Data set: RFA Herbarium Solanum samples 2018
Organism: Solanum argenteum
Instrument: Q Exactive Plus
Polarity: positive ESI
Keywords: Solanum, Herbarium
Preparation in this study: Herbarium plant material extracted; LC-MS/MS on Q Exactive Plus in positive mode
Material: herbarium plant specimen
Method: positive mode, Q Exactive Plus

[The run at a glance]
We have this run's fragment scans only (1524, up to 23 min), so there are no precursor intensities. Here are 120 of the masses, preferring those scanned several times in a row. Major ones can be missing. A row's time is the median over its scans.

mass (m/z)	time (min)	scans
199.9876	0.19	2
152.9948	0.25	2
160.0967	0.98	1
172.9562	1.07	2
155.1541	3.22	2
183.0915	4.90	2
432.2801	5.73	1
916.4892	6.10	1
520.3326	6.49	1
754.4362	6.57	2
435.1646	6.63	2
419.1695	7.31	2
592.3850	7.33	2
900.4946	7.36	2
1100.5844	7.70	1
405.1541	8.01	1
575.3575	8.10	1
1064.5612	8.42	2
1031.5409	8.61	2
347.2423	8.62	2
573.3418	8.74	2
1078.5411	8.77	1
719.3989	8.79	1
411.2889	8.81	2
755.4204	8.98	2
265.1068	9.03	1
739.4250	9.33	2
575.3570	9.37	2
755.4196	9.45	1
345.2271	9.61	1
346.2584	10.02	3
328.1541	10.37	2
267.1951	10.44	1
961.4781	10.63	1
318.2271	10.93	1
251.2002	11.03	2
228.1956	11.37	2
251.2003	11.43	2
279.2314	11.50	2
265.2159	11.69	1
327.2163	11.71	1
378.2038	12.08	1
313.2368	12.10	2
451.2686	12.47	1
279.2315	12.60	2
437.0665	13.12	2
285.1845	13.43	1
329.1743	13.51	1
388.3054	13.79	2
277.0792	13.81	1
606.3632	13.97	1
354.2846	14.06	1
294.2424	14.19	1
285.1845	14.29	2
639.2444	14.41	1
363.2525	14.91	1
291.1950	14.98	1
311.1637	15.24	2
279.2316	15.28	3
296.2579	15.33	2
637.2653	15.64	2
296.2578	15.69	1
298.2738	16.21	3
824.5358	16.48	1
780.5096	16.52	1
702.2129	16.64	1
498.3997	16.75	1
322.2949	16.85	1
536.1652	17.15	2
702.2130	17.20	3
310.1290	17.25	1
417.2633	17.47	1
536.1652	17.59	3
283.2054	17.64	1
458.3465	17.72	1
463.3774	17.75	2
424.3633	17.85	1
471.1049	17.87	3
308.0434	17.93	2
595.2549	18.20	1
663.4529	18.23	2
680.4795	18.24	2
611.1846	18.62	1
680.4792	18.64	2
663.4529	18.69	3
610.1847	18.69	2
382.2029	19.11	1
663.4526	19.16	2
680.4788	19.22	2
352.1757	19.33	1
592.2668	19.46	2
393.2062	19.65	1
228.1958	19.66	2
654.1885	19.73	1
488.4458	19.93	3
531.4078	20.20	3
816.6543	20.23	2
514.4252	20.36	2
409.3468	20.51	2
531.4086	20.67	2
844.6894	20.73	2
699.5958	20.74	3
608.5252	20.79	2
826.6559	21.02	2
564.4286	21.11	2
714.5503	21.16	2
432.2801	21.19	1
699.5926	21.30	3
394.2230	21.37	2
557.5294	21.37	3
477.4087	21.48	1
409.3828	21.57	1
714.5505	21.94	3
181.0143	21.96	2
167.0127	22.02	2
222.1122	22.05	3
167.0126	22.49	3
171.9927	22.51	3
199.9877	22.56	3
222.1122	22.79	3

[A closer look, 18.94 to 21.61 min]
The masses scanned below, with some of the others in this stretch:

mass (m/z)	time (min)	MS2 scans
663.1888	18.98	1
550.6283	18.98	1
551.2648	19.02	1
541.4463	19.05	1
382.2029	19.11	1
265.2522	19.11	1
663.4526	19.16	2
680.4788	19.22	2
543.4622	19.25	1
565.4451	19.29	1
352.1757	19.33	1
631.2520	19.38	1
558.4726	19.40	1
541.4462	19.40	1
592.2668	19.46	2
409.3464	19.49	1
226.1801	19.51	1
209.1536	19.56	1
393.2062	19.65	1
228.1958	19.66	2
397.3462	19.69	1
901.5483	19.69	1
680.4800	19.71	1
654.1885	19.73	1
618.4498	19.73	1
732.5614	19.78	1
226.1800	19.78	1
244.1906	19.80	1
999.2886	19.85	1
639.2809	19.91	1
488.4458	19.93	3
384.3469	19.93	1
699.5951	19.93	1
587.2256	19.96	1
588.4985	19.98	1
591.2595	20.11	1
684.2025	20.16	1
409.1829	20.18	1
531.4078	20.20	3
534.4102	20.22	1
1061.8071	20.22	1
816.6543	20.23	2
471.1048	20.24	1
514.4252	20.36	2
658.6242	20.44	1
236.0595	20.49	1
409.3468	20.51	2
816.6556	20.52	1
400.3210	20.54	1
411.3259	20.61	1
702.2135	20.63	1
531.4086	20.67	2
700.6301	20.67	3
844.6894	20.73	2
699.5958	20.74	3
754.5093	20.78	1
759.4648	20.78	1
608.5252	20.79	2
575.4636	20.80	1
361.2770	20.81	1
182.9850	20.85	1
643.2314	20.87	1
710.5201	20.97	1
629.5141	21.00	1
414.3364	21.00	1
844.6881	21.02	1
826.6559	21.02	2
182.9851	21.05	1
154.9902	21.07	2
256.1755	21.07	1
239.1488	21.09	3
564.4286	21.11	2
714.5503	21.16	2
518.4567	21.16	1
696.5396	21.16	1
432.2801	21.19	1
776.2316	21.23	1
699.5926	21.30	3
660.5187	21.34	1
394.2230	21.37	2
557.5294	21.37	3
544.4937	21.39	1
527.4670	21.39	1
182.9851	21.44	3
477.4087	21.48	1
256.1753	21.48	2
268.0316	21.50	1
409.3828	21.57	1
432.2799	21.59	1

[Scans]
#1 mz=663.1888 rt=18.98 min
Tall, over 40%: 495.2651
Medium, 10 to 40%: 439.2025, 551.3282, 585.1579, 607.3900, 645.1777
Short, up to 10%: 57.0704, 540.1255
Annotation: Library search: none. Tentative formulas, best first: C32H38BrF2N2O6+, score 0.88; C33H37ClN2NaO7S+, score 0.12. The first would be C32H37BrF2N2O6 as [M+H]+. If C32H38BrF2N2O6+: fragment formulas: 645.1777 C32H36BrF2N2O5+, 585.1579 C29H34BrN2O6+, 57.0704 C4H9+. Precursor loses H2O to 645.1777.

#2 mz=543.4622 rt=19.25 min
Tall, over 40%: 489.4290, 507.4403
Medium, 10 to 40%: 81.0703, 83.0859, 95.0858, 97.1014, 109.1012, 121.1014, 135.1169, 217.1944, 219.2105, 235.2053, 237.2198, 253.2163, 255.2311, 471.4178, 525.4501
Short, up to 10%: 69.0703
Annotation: C32H63O6+; most likely C32H62O6 as [M+H]+. No structure assigned. Estimated probability 0.97.
Annotated peaks:
- 69.0703 = C5H9+
- 81.0703 = C6H9+
- 83.0859 = C6H11+
- 95.0858 = C7H11+
- 97.1014 = C7H13+
- 109.1012 = C8H13+
- 121.1014 = C9H13+
- 135.1169 = C10H15+
- 217.1944 = C16H25+
- 219.2105 = C16H27+
- 235.2053 = C16H27O+
- 253.2163 = C16H29O2+
- 255.2311 = C16H31O2+
- 489.4290 = C32H57O3+
- 507.4403 = C32H59O4+
- 525.4501 = C32H61O5+

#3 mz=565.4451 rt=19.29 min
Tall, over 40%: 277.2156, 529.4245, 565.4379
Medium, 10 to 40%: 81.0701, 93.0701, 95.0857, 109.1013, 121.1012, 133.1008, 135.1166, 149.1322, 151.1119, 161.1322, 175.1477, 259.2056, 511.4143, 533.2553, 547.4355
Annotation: Comes out with scan 2, and together they fit one molecule, C32H62O6, as [M+H]+ there and [M+Na]+ here. Going by this scan only: Formula only (level 4): ion C34H61O6+; adduct uncertain.
Annotated peaks:
- 81.0701 = C6H9+
- 93.0701 = C7H9+
- 95.0857 = C7H11+
- 109.1013 = C8H13+
- 121.1012 = C9H13+
- 133.1008 = C10H13+
- 135.1166 = C10H15+
- 149.1322 = C11H17+
- 151.1119 = C10H15O+
- 161.1322 = C12H17+
- 175.1477 = C13H19+
- 259.2056 = C18H27O+
- 277.2156 = C18H29O2+
- 511.4143 = C34H55O3+
- 529.4245 = C34H57O4+
- 547.4355 = C34H59O5+

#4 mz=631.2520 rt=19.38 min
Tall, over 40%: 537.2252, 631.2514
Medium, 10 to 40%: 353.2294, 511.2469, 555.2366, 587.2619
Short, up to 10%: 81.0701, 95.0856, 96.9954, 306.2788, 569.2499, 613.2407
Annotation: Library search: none. Tentative formulas, best first: C28H43N2O12S+, score 0.69. If C28H43N2O12S+: assigned ions: 613.2407 C28H41N2O11S+, 587.2619 C27H43N2O10S+, 555.2366 C26H39N2O9S+, 537.2252 C26H37N2O8S+, 511.2469 C25H39N2O7S+, 353.2294 C24H33S+, 96.9954 CH5O3S+. Precursor loses H2O to 613.2407, CO2 to 587.2619.

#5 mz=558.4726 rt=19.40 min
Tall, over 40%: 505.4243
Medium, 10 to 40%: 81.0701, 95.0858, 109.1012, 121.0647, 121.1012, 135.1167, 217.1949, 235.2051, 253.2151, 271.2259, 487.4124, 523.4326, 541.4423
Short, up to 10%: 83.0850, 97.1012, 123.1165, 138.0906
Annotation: C32H64NO6+; most likely C32H60O6 as [M+NH4]+. No structure assigned. Estimated probability 0.95.
Annotated peaks:
- 81.0701 = C6H9+
- 83.0850 = C6H11+
- 95.0858 = C7H11+
- 97.1012 = C7H13+
- 109.1012 = C8H13+
- 121.0647 = C8H9O+
- 121.1012 = C9H13+
- 123.1165 = C9H15+
- 135.1167 = C10H15+
- 217.1949 = C16H25+
- 235.2051 = C16H27O+
- 271.2259 = C16H31O3+
- 505.4243 = C32H57O4+
Ranked candidates for C32H60O6 [M+NH4]+:
- Malyngolide dimer, CCCCCCCCCC1(CO)CCC(C)C(=O)OC(CO)(CCCCCCCCC)CCC(C)C(=O)O1 0.15
- none of these 0.85

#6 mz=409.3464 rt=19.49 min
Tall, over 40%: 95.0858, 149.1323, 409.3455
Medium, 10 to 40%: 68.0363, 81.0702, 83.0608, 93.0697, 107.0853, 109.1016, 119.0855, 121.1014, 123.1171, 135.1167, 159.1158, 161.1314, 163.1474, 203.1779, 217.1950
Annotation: Ion formula probably C29H45O+. Estimated probability 0.79.
Annotated peaks:
- 81.0702 = C6H9+
- 93.0697 = C7H9+
- 95.0858 = C7H11+
- 107.0853 = C8H11+
- 109.1016 = C8H13+
- 119.0855 = C9H11+
- 121.1014 = C9H13+
- 123.1171 = C9H15+
- 135.1167 = C10H15+
- 149.1323 = C11H17+
- 159.1158 = C12H15+
- 163.1474 = C12H19+
- 217.1950 = C16H25+
- 409.3455 = C29H45O+ (precursor)

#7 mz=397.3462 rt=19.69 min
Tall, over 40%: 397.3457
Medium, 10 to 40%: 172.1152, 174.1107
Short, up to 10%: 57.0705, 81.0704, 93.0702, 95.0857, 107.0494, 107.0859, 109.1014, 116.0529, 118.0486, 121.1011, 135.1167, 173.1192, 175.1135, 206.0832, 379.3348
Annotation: Ion formula probably C28H45O+.

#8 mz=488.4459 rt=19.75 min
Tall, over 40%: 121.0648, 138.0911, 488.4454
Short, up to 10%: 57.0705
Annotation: [M+H]+ of N-Tetracosanoyltyramine (C32H57NO2); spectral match. CCCCCCCCCCCCCCCCCCCCCCCC(=O)NCCc1ccc(O)cc1 The spectrum does not place double bonds or branches.
Annotated peaks:
- 57.0705 = C4H9+
- 121.0648 = C8H9O+
- 138.0911 = C8H12NO+
- 488.4454 = C32H58NO2+ (precursor)

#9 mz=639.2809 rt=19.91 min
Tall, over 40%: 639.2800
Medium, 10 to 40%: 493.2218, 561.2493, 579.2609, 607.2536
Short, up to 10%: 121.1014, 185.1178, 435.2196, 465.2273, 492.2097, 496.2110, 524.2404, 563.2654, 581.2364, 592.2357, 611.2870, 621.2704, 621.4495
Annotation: Ion formula probably C36H39N4O7+. Estimated probability 0.51. Class: Tetrapyrroles and derivatives.
Annotated peaks:
- 121.1014 = C9H13+
- 185.1178 = C10H17O3+
- 435.2196 = C30H29NO2+•
- 496.2110 = C31H30NO5+
- 524.2404 = C28H34N3O7+
- 561.2493 = C34H33N4O4+
- 563.2654 = C34H35N4O4+
- 579.2609 = C34H35N4O5+
- 607.2536 = C35H35N4O6+
- 611.2870 = C35H39N4O6+
- 621.2704 = C36H37N4O6+
- 639.2800 = C36H39N4O7+ (precursor)

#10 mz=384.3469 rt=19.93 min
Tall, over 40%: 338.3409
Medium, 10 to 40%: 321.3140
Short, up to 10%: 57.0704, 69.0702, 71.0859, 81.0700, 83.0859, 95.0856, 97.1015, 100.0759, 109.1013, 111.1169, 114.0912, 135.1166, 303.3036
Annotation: C23H46NO3+; most likely C23H45NO3 as [M+H]+. No structure assigned. Estimated probability 0.96. Class: Fatty Acyls.
Annotated peaks:
- 71.0859 = C5H11+
- 83.0859 = C6H11+
- 95.0856 = C7H11+
- 97.1015 = C7H13+
- 100.0759 = C5H10NO+
- 111.1169 = C8H15+
- 303.3036 = C22H39+
- 338.3409 = C22H44NO+

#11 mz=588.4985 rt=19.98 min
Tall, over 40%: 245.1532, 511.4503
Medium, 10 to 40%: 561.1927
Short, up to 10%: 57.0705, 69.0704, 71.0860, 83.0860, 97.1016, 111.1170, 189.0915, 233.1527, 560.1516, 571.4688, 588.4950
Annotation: Ion formula probably C37H66NO4+. Estimated probability 0.87.
Annotated peaks:
- 57.0705 = C4H9+
- 69.0704 = C5H9+
- 71.0860 = C5H11+
- 83.0860 = C6H11+
- 97.1016 = C7H13+
- 111.1170 = C8H15+
- 189.0915 = C12H13O2+
- 233.1527 = C15H21O2+
- 245.1532 = C16H21O2+
- 511.4503 = C35H59O2+
- 588.4950 = C37H66NO4+ (precursor)

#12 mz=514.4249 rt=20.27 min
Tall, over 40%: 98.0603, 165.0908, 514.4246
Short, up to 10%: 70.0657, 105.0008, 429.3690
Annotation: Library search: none. Tentative formulas, best first: C33H56NO3+, score 0.87. The first would be C33H55NO3 as [M+H]+. If C33H56NO3+: fragment formulas: 165.0908 C10H13O2+, 98.0603 C5H8NO+, 70.0657 C4H8N+.

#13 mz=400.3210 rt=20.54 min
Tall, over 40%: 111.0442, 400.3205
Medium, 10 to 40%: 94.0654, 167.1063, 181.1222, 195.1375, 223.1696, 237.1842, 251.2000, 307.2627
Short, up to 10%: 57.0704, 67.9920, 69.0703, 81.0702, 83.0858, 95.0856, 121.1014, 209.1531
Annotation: Ion formula probably C26H42NO2+. Estimated probability 0.59.
Annotated peaks:
- 57.0704 = C4H9+
- 69.0703 = C5H9+
- 81.0702 = C6H9+
- 83.0858 = C6H11+
- 94.0654 = C6H8N+
- 95.0856 = C7H11+
- 111.0442 = C6H7O2+
- 121.1014 = C9H13+
- 167.1063 = C10H15O2+
- 181.1222 = C11H17O2+
- 195.1375 = C12H19O2+
- 209.1531 = C13H21O2+
- 223.1696 = C14H23O2+
- 237.1842 = C15H25O2+
- 251.2000 = C16H27O2+
- 307.2627 = C20H35O2+
- 400.3205 = C26H42NO2+ (precursor)

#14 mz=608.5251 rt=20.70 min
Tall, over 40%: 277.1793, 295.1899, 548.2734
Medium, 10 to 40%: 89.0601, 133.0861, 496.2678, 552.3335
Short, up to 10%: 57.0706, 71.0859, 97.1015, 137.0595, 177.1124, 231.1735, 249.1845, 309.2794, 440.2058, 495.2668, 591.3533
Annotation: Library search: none. No confident formula. Low-mass fragments fit 133.0861 C6H13O3+, 97.1015 C7H13+, 89.0601 C4H9O2+, 71.0859 C5H11+.

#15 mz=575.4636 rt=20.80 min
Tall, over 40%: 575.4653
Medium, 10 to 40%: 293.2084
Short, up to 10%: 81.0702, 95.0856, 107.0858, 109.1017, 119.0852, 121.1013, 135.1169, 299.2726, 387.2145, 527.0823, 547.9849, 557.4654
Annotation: Ion formula probably C34H64NaO5+.
Annotated peaks:
- 81.0702 = C6H9+
- 95.0856 = C7H11+
- 107.0858 = C8H11+
- 109.1017 = C8H13+
- 119.0852 = C9H11+
- 121.1013 = C9H13+
- 135.1169 = C10H15+
- 293.2084 = C16H30NaO3+
- 299.2726 = C22H35+
- 575.4653 = C34H64NaO5+ (precursor)

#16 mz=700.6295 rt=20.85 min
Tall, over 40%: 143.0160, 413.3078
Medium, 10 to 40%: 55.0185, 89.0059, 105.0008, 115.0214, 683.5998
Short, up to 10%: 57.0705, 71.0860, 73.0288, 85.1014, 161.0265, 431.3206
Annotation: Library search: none. No confident formula. Low-mass fragments fit 85.1014 C6H13+, 73.0288 C3H5O2+.

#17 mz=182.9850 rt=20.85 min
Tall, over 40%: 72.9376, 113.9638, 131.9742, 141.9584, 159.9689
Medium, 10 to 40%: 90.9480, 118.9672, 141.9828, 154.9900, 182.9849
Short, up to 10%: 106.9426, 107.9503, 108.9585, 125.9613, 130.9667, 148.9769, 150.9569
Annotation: Likely inorganic or metal-containing ion. Estimated probability 0.80.

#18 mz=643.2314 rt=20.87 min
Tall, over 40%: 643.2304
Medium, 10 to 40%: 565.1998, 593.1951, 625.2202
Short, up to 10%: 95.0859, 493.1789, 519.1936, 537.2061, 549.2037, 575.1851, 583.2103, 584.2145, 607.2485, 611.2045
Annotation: Ion C31H37FN4O8P+; neutral C31H36FN4O8P, RDBE 16; structure open.
Annotated peaks:
- 575.1851 = C30H29FN4O5P+
- 583.2103 = C29H33FN4O6P+
- 584.2145 = C29H35N3O8P+
- 593.1951 = C30H31FN4O6P+
- 611.2045 = C30H33FN4O7P+
- 625.2202 = C31H35FN4O7P+
- 643.2304 = C31H37FN4O8P+ (precursor)

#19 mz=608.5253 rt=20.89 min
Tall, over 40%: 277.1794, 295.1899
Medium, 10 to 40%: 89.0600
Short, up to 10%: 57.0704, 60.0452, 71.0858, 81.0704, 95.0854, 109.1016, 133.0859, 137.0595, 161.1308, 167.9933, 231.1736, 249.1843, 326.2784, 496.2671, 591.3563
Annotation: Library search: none. Tentative formulas, best first: C37H70NO5+, score 0.69. The first would be C37H66O5 as [M+NH4]+. If C37H70NO5+: assigned product ions: 295.1899 C17H27O4+, 277.1794 C17H25O3+, 249.1843 C16H25O2+, 231.1736 C16H23O+, 137.0595 C8H9O2+, 109.1016 C8H13+, 95.0854 C7H11+, 81.0704 C6H9+, 57.0704 C4H9+.

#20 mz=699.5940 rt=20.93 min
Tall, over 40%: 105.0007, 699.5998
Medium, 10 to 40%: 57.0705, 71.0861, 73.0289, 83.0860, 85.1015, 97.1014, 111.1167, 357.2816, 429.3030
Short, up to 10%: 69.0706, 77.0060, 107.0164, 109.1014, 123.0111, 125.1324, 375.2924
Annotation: C42H83O5S+; most likely C42H82O5S as [M+H]+. No structure assigned. Estimated probability 0.86. Class: Carboxylic acids and derivatives.
Annotated peaks:
- 57.0705 = C4H9+
- 69.0706 = C5H9+
- 71.0861 = C5H11+
- 73.0289 = C3H5O2+
- 77.0060 = C2H5OS+
- 83.0860 = C6H11+
- 85.1015 = C6H13+
- 97.1014 = C7H13+
- 105.0007 = C3H5O2S+
- 107.0164 = C3H7O2S+
- 109.1014 = C8H13+
- 111.1167 = C8H15+
- 123.0111 = C3H7O3S+
- 125.1324 = C9H17+
- 357.2816 = C21H41O2S+
- 375.2924 = C21H43O3S+
- 429.3030 = C24H45O4S+
- 699.5998 = C42H83O5S+ (precursor)

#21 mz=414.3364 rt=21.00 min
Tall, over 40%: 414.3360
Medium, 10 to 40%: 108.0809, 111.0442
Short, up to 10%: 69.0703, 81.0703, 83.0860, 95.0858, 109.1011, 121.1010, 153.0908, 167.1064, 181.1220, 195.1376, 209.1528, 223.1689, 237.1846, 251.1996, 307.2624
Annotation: The ion is C27H44NO2+. Estimated probability 0.97.
Annotated peaks:
- 69.0703 = C5H9+
- 81.0703 = C6H9+
- 83.0860 = C6H11+
- 95.0858 = C7H11+
- 108.0809 = C7H10N+
- 109.1011 = C8H13+
- 111.0442 = C6H7O2+
- 121.1010 = C9H13+
- 153.0908 = C9H13O2+
- 167.1064 = C10H15O2+
- 181.1220 = C11H17O2+
- 195.1376 = C12H19O2+
- 209.1528 = C13H21O2+
- 223.1689 = C14H23O2+
- 237.1846 = C15H25O2+
- 251.1996 = C16H27O2+
- 307.2624 = C20H35O2+
- 414.3360 = C27H44NO2+ (precursor)

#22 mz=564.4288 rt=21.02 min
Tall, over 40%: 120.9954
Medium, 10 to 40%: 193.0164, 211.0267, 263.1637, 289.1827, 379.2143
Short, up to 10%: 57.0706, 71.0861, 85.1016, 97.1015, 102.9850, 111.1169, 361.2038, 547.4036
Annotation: The ion is C30H62NO6S+. Estimated probability 0.98. Class: Carboxylic acids and derivatives.
Annotated peaks:
- 57.0706 = C4H9+
- 71.0861 = C5H11+
- 85.1016 = C6H13+
- 97.1015 = C7H13+
- 102.9850 = C3H3O2S+
- 111.1169 = C8H15+
- 120.9954 = C3H5O3S+
- 193.0164 = C6H9O5S+
- 211.0267 = C6H11O6S+
- 263.1637 = C16H23O3+
- 289.1827 = C15H29O3S+
- 379.2143 = C18H35O6S+
- 547.4036 = C30H59O6S+

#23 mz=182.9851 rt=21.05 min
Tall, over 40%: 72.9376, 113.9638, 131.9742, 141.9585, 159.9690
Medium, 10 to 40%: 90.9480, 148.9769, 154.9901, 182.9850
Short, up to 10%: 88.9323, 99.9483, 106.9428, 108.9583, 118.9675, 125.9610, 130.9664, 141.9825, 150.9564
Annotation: Likely inorganic or metal-containing ion. Estimated probability 0.80.

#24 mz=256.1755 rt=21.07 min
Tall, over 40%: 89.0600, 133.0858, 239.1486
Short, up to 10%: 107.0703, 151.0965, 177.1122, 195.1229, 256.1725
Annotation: [M+NH4]+ of C10H22O6; best candidate, uncertain: pentaethylene glycol, OCCOCCOCCOCCOCCO. Estimated probability 0.51. Class: Organooxygen compounds.
Annotated peaks:
- 89.0600 = C4H9O2+
- 133.0858 = C6H13O3+
- 151.0965 = C6H15O4+
- 177.1122 = C8H17O4+
- 195.1229 = C8H19O5+
- 239.1486 = C10H23O6+
- 256.1725 = C10H26NO6+ (precursor)
Ranked candidates for C10H22O6 [M+NH4]+:
- pentaethylene glycol, OCCOCCOCCOCCOCCO 0.51
- none of these 0.49

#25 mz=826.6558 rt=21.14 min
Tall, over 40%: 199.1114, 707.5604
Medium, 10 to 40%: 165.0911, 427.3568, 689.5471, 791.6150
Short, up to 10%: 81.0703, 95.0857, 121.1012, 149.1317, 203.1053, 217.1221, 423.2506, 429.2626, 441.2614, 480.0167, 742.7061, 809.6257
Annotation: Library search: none. No confident formula. Low-mass fragments fit 165.0911 C10H13O2+, 121.1012 C9H13+, 95.0857 C7H11+, 81.0703 C6H9+.

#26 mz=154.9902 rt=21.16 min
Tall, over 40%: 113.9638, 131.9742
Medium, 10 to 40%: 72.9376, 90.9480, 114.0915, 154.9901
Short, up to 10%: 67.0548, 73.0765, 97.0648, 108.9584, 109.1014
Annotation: Likely inorganic or metal-containing ion. Estimated probability 0.80.

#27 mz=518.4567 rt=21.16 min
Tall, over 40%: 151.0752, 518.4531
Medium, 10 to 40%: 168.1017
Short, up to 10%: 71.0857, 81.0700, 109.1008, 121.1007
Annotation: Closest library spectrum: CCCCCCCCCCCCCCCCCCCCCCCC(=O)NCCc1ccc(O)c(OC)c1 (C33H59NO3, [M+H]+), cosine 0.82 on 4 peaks; too weak to name it. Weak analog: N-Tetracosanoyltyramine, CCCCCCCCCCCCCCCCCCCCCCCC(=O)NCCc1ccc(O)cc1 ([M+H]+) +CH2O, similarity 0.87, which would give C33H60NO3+. Tentative formulas, best first: C33H60NO3+, score 0.82. The first would be C33H59NO3 as [M+H]+. If C33H60NO3+: fragments: 168.1017 C9H14NO2+, 151.0752 C9H11O2+, 81.0700 C6H9+.

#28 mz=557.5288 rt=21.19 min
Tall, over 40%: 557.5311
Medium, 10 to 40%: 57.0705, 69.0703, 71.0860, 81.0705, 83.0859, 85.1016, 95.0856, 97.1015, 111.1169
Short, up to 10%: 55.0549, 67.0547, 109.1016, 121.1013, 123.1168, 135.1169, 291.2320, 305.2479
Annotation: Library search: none. No confident formula. Low-mass fragments fit 135.1169 C10H15+, 123.1168 C9H15+, 121.1013 C9H13+, 111.1169 C8H15+, 109.1016 C8H13+, 97.1015 C7H13+, 95.0856 C7H11+, 85.1016 C6H13+, 83.0859 C6H11+, 71.0860 C5H11+, 69.0703 C5H9+, 67.0547 C5H7+.

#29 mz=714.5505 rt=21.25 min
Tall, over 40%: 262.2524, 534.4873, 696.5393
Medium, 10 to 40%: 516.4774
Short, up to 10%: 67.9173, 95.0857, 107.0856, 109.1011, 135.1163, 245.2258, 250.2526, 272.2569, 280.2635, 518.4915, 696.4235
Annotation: C40H76NO9+; most likely C40H75NO9 as [M+H]+. No structure assigned. Estimated probability 0.96.
Annotated peaks:
- 95.0857 = C7H11+
- 107.0856 = C8H11+
- 109.1011 = C8H13+
- 135.1163 = C10H15+
- 250.2526 = C17H32N+
- 262.2524 = C18H32N+
- 280.2635 = C18H34NO+
- 516.4774 = C34H62NO2+
- 518.4915 = C34H64NO2+
- 534.4873 = C34H64NO3+
- 696.5393 = C40H74NO8+

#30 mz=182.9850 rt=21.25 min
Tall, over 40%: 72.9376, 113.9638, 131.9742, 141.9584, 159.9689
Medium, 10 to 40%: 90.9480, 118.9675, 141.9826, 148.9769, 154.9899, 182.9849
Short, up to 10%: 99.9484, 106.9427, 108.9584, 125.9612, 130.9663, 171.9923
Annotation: Likely inorganic or metal-containing ion. Estimated probability 0.80.

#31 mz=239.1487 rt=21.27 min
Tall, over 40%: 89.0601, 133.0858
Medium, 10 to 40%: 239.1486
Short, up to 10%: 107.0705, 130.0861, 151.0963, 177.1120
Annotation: Likely pentaethylene glycol, OCCOCCOCCOCCOCCO (C10H22O6, [M+H]+). Estimated probability 0.90. Class: Organooxygen compounds.
Annotated peaks:
- 89.0601 = C4H9O2+ (piece *CCOCCO)
- 133.0858 = C6H13O3+ (piece *CCOCCOCCO)
- 151.0963 = C6H15O4+ (piece *OCCOCCOCCO)
- 177.1120 = C8H17O4+ (piece *CCOCCOCCOCCO)
- 239.1486 = C10H23O6+ (precursor)
Ranked candidates for C10H22O6 [M+H]+:
- pentaethylene glycol, OCCOCCOCCOCCOCCO 0.90
- none of these 0.10

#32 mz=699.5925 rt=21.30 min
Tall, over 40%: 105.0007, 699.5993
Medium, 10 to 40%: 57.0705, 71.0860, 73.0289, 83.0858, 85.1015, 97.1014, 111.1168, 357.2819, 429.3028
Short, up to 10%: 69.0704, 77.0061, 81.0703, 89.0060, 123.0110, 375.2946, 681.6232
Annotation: C42H83O5S+; most likely C42H82O5S as [M+H]+. No structure assigned. Estimated probability 0.86. Class: Carboxylic acids and derivatives.
Annotated peaks:
- 57.0705 = C4H9+
- 69.0704 = C5H9+
- 71.0860 = C5H11+
- 73.0289 = C3H5O2+
- 77.0061 = C2H5OS+
- 81.0703 = C6H9+
- 83.0858 = C6H11+
- 85.1015 = C6H13+
- 89.0060 = C3H5OS+
- 97.1014 = C7H13+
- 105.0007 = C3H5O2S+
- 111.1168 = C8H15+
- 123.0110 = C3H7O3S+
- 357.2819 = C21H41O2S+
- 429.3028 = C24H45O4S+
- 699.5993 = C42H83O5S+ (precursor)

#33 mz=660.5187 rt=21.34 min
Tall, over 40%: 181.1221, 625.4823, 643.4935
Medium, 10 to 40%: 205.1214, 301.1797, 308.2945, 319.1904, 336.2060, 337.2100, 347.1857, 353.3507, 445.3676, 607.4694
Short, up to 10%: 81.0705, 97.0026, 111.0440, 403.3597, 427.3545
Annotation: The ion is C40H70NO6+. Estimated probability 0.93.
Annotated peaks:
- 81.0705 = C6H9+
- 111.0440 = C6H7O2+
- 181.1221 = C11H17O2+
- 205.1214 = C13H17O2+
- 301.1797 = C19H25O3+
- 308.2945 = C20H38NO+
- 319.1904 = C19H27O4+
- 347.1857 = C20H27O5+
- 445.3676 = C29H49O3+
- 625.4823 = C40H65O5+
- 643.4935 = C40H67O6+

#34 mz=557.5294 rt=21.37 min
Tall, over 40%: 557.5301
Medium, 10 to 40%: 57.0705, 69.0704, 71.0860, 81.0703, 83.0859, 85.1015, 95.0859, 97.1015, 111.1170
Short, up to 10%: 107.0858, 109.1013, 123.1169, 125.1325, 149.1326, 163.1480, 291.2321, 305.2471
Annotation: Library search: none. No confident formula. Low-mass fragments fit 163.1480 C12H19+, 149.1326 C11H17+, 125.1325 C9H17+, 123.1169 C9H15+, 111.1170 C8H15+, 109.1013 C8H13+, 107.0858 C8H11+, 97.1015 C7H13+, 95.0859 C7H11+, 85.1015 C6H13+, 83.0859 C6H11+, 81.0703 C6H9+.

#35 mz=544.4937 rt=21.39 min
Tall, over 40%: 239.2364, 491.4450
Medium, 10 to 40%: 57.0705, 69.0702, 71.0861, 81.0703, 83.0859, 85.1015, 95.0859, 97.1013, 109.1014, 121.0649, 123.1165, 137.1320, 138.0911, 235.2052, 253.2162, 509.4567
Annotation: C32H66NO5+; most likely C32H62O5 as [M+NH4]+. No structure assigned. Estimated probability 0.99.
Annotated peaks:
- 57.0705 = C4H9+
- 69.0702 = C5H9+
- 71.0861 = C5H11+
- 81.0703 = C6H9+
- 83.0859 = C6H11+
- 85.1015 = C6H13+
- 95.0859 = C7H11+
- 97.1013 = C7H13+
- 109.1014 = C8H13+
- 121.0649 = C8H9O+
- 123.1165 = C9H15+
- 137.1320 = C10H17+
- 235.2052 = C16H27O+
- 239.2364 = C16H31O+
- 253.2162 = C16H29O2+
- 491.4450 = C32H59O3+
- 509.4567 = C32H61O4+

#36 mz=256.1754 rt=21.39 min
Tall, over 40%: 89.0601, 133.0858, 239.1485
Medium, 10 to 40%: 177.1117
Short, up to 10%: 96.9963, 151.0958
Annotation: [M+NH4]+ of C10H22O6; best candidate, uncertain: pentaethylene glycol, OCCOCCOCCOCCOCCO. Estimated probability 0.51. Class: Organooxygen compounds.
Annotated peaks:
- 89.0601 = C4H9O2+
- 133.0858 = C6H13O3+
- 151.0958 = C6H15O4+
- 177.1117 = C8H17O4+
- 239.1485 = C10H23O6+
Ranked candidates for C10H22O6 [M+NH4]+:
- pentaethylene glycol, OCCOCCOCCOCCOCCO 0.51
- none of these 0.49

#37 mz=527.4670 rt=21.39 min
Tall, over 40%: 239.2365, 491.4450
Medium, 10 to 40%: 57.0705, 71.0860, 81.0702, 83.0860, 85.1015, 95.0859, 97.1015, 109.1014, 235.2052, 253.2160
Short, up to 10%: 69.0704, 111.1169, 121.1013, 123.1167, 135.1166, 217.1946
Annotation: Appears at about the same time as scan 35, and the two masses fit one molecule, C32H62O5, as [M+NH4]+ there and [M+H]+ here. That would make the ion C32H63O5+.
Annotated peaks:
- 57.0705 = C4H9+
- 69.0704 = C5H9+
- 71.0860 = C5H11+
- 81.0702 = C6H9+
- 83.0860 = C6H11+
- 85.1015 = C6H13+
- 95.0859 = C7H11+
- 97.1015 = C7H13+
- 109.1014 = C8H13+
- 111.1169 = C8H15+
- 121.1013 = C9H13+
- 123.1167 = C9H15+
- 135.1166 = C10H15+
- 217.1946 = C16H25+
- 235.2052 = C16H27O+
- 239.2365 = C16H31O+
- 253.2160 = C16H29O2+
- 491.4450 = C32H59O3+

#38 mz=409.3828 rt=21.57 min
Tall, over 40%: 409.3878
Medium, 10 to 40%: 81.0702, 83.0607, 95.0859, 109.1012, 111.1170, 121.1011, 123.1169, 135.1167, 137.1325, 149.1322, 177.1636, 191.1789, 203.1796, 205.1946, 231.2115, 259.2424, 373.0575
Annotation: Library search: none. Tentative formulas, best first: C30H49+, score 0.77. If C30H49+: fragments: 259.2424 C19H31+, 231.2115 C17H27+, 205.1946 C15H25+, 203.1796 C15H23+, 191.1789 C14H23+, 177.1636 C13H21+, 149.1322 C11H17+, 137.1325 C10H17+, 135.1167 C10H15+, 123.1169 C9H15+, 121.1011 C9H13+, 111.1170 C8H15+, 109.1012 C8H13+, 95.0859 C7H11+, 81.0702 C6H9+.

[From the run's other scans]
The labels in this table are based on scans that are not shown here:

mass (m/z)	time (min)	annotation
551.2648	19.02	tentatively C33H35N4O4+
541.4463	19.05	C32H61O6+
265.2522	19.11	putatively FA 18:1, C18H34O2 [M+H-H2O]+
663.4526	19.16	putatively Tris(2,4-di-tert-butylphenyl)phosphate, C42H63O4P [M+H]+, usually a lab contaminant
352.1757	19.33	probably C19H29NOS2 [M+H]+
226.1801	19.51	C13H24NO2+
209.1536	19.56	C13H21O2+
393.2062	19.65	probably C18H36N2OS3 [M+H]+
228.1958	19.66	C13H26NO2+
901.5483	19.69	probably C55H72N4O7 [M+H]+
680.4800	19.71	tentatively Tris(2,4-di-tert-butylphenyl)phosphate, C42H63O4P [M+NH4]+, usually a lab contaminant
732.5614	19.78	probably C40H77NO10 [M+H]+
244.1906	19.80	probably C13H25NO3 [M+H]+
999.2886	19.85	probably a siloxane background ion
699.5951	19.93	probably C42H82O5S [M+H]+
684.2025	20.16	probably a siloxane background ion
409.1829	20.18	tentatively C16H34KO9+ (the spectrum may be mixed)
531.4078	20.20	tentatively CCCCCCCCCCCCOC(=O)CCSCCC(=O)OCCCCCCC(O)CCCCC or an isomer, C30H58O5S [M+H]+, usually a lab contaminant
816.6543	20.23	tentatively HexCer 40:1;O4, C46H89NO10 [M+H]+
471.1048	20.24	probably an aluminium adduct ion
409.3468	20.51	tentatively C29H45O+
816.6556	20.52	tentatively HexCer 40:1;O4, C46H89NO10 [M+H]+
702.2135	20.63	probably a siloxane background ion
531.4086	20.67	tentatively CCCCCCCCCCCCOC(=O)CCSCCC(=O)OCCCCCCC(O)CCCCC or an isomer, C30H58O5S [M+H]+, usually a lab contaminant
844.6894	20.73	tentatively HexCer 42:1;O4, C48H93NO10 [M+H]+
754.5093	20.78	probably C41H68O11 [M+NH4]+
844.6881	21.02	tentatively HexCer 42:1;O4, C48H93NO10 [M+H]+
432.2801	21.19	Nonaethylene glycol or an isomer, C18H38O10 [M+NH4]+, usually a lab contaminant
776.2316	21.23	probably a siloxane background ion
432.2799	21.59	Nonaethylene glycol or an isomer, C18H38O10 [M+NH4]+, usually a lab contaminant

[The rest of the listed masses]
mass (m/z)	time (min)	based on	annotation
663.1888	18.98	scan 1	unknown
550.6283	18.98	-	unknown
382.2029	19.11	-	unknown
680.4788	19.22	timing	probably [M+NH4]+ of the molecule that gives 663.4526 (putatively Tris(2,4-di-tert-butylphenyl)phosphate), usually a lab contaminant
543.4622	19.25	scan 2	probably C32H62O6 [M+H]+
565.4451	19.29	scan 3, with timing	C34H61O6+, though it may just be [M+Na]+ of the molecule that gives 543.4622 (C32H62O6)
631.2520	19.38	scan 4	unknown
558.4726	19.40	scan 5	probably C32H60O6 [M+NH4]+
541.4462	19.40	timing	probably [M+H]+ of the molecule that gives 558.4726 (C32H60O6)
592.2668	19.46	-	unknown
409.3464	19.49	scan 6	tentatively C29H45O+
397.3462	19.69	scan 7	tentatively C28H45O+
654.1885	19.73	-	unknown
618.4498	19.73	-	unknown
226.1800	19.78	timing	probably [M+H-H2O]+ of the molecule that gives 244.1906 (C13H25NO3)
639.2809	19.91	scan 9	tentatively C36H39N4O7+
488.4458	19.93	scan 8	putatively N-Tetracosanoyltyramine or an isomer, C32H57NO2 [M+H]+
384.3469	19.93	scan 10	probably C23H45NO3 [M+H]+
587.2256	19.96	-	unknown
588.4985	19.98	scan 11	tentatively C37H66NO4+
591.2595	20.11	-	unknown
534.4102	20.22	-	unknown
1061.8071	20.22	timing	probably [2M+H]+ of the molecule that gives 531.4078 (tentatively CCCCCCCCCCCCOC(=O)CCSCCC(=O)OCCCCCCC(O)CCCCC or an isomer), usually a lab contaminant
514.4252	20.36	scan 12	unknown
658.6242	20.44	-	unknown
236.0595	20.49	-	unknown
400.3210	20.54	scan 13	tentatively C26H42NO2+
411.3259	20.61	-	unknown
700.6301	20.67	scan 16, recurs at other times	unknown (perhaps background, or a peak's tail)
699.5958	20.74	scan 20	probably C42H82O5S [M+H]+
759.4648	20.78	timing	probably [M+Na]+ of the molecule that gives 754.5093 (C41H68O11)
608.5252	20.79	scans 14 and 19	unknown
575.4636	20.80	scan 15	tentatively C34H64NaO5+
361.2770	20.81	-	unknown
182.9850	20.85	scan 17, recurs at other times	probably an inorganic or metal-containing ion (perhaps background, or a peak's tail)
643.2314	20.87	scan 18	C31H37FN4O8P+
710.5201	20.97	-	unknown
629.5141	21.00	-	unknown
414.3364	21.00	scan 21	C27H44NO2+
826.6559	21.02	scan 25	unknown
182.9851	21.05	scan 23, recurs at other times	probably an inorganic or metal-containing ion (perhaps background, or a peak's tail)
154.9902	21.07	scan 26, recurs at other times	probably an inorganic or metal-containing ion (perhaps background, or a peak's tail)
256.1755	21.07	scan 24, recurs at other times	tentatively pentaethylene glycol, C10H22O6 [M+NH4]+, usually a lab contaminant (perhaps background, or a peak's tail)
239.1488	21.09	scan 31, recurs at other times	likely pentaethylene glycol, C10H22O6 [M+H]+, usually a lab contaminant (perhaps background, or a peak's tail)
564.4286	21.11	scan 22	C30H62NO6S+
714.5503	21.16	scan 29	probably C40H75NO9 [M+H]+
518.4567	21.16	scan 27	unknown
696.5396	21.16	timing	probably [M+H-H2O]+ of the molecule that gives 714.5503 (C40H75NO9)
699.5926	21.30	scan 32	probably C42H82O5S [M+H]+
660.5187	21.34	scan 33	C40H70NO6+
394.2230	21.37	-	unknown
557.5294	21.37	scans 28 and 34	unknown
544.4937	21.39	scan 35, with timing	probably [M+NH4]+ of the molecule that gives 527.4670 (C32H62O5)
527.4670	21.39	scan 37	probably C32H62O5 [M+H]+
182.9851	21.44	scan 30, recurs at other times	probably an inorganic or metal-containing ion (perhaps background, or a peak's tail)
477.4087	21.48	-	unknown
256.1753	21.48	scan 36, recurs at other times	tentatively pentaethylene glycol, C10H22O6 [M+NH4]+, usually a lab contaminant (perhaps background, or a peak's tail)
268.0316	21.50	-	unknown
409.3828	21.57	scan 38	unknown

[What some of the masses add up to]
- At 19.16 min, 2 masses probably come from one molecule, putatively Tris(2,4-di-tert-butylphenyl)phosphate (C42H63O4P), usually a lab contaminant: 663.4526 [M+H]+ and 680.4788 [M+NH4]+.
- At 19.40 min, 2 masses probably come from one molecule, C32H60O6: 558.4726 [M+NH4]+ and 541.4462 [M+H]+.
- At 19.80 min, 2 masses probably come from one molecule, C13H25NO3: 244.1906 [M+H]+ and 226.1800 [M+H-H2O]+.
- At 20.20 min, 2 masses probably come from one molecule, tentatively CCCCCCCCCCCCOC(=O)CCSCCC(=O)OCCCCCCC(O)CCCCC or an isomer (C30H58O5S), usually a lab contaminant: 531.4078 [M+H]+ and 1061.8071 [2M+H]+.
- At 20.78 min, 2 masses probably come from one molecule, C41H68O11: 754.5093 [M+NH4]+ and 759.4648 [M+Na]+.
- At 21.16 min, 2 masses probably come from one molecule, C40H75NO9: 714.5503 [M+H]+ and 696.5396 [M+H-H2O]+.
- At 21.39 min, 2 masses probably come from one molecule, C32H62O5: 527.4670 [M+H]+ and 544.4937 [M+NH4]+.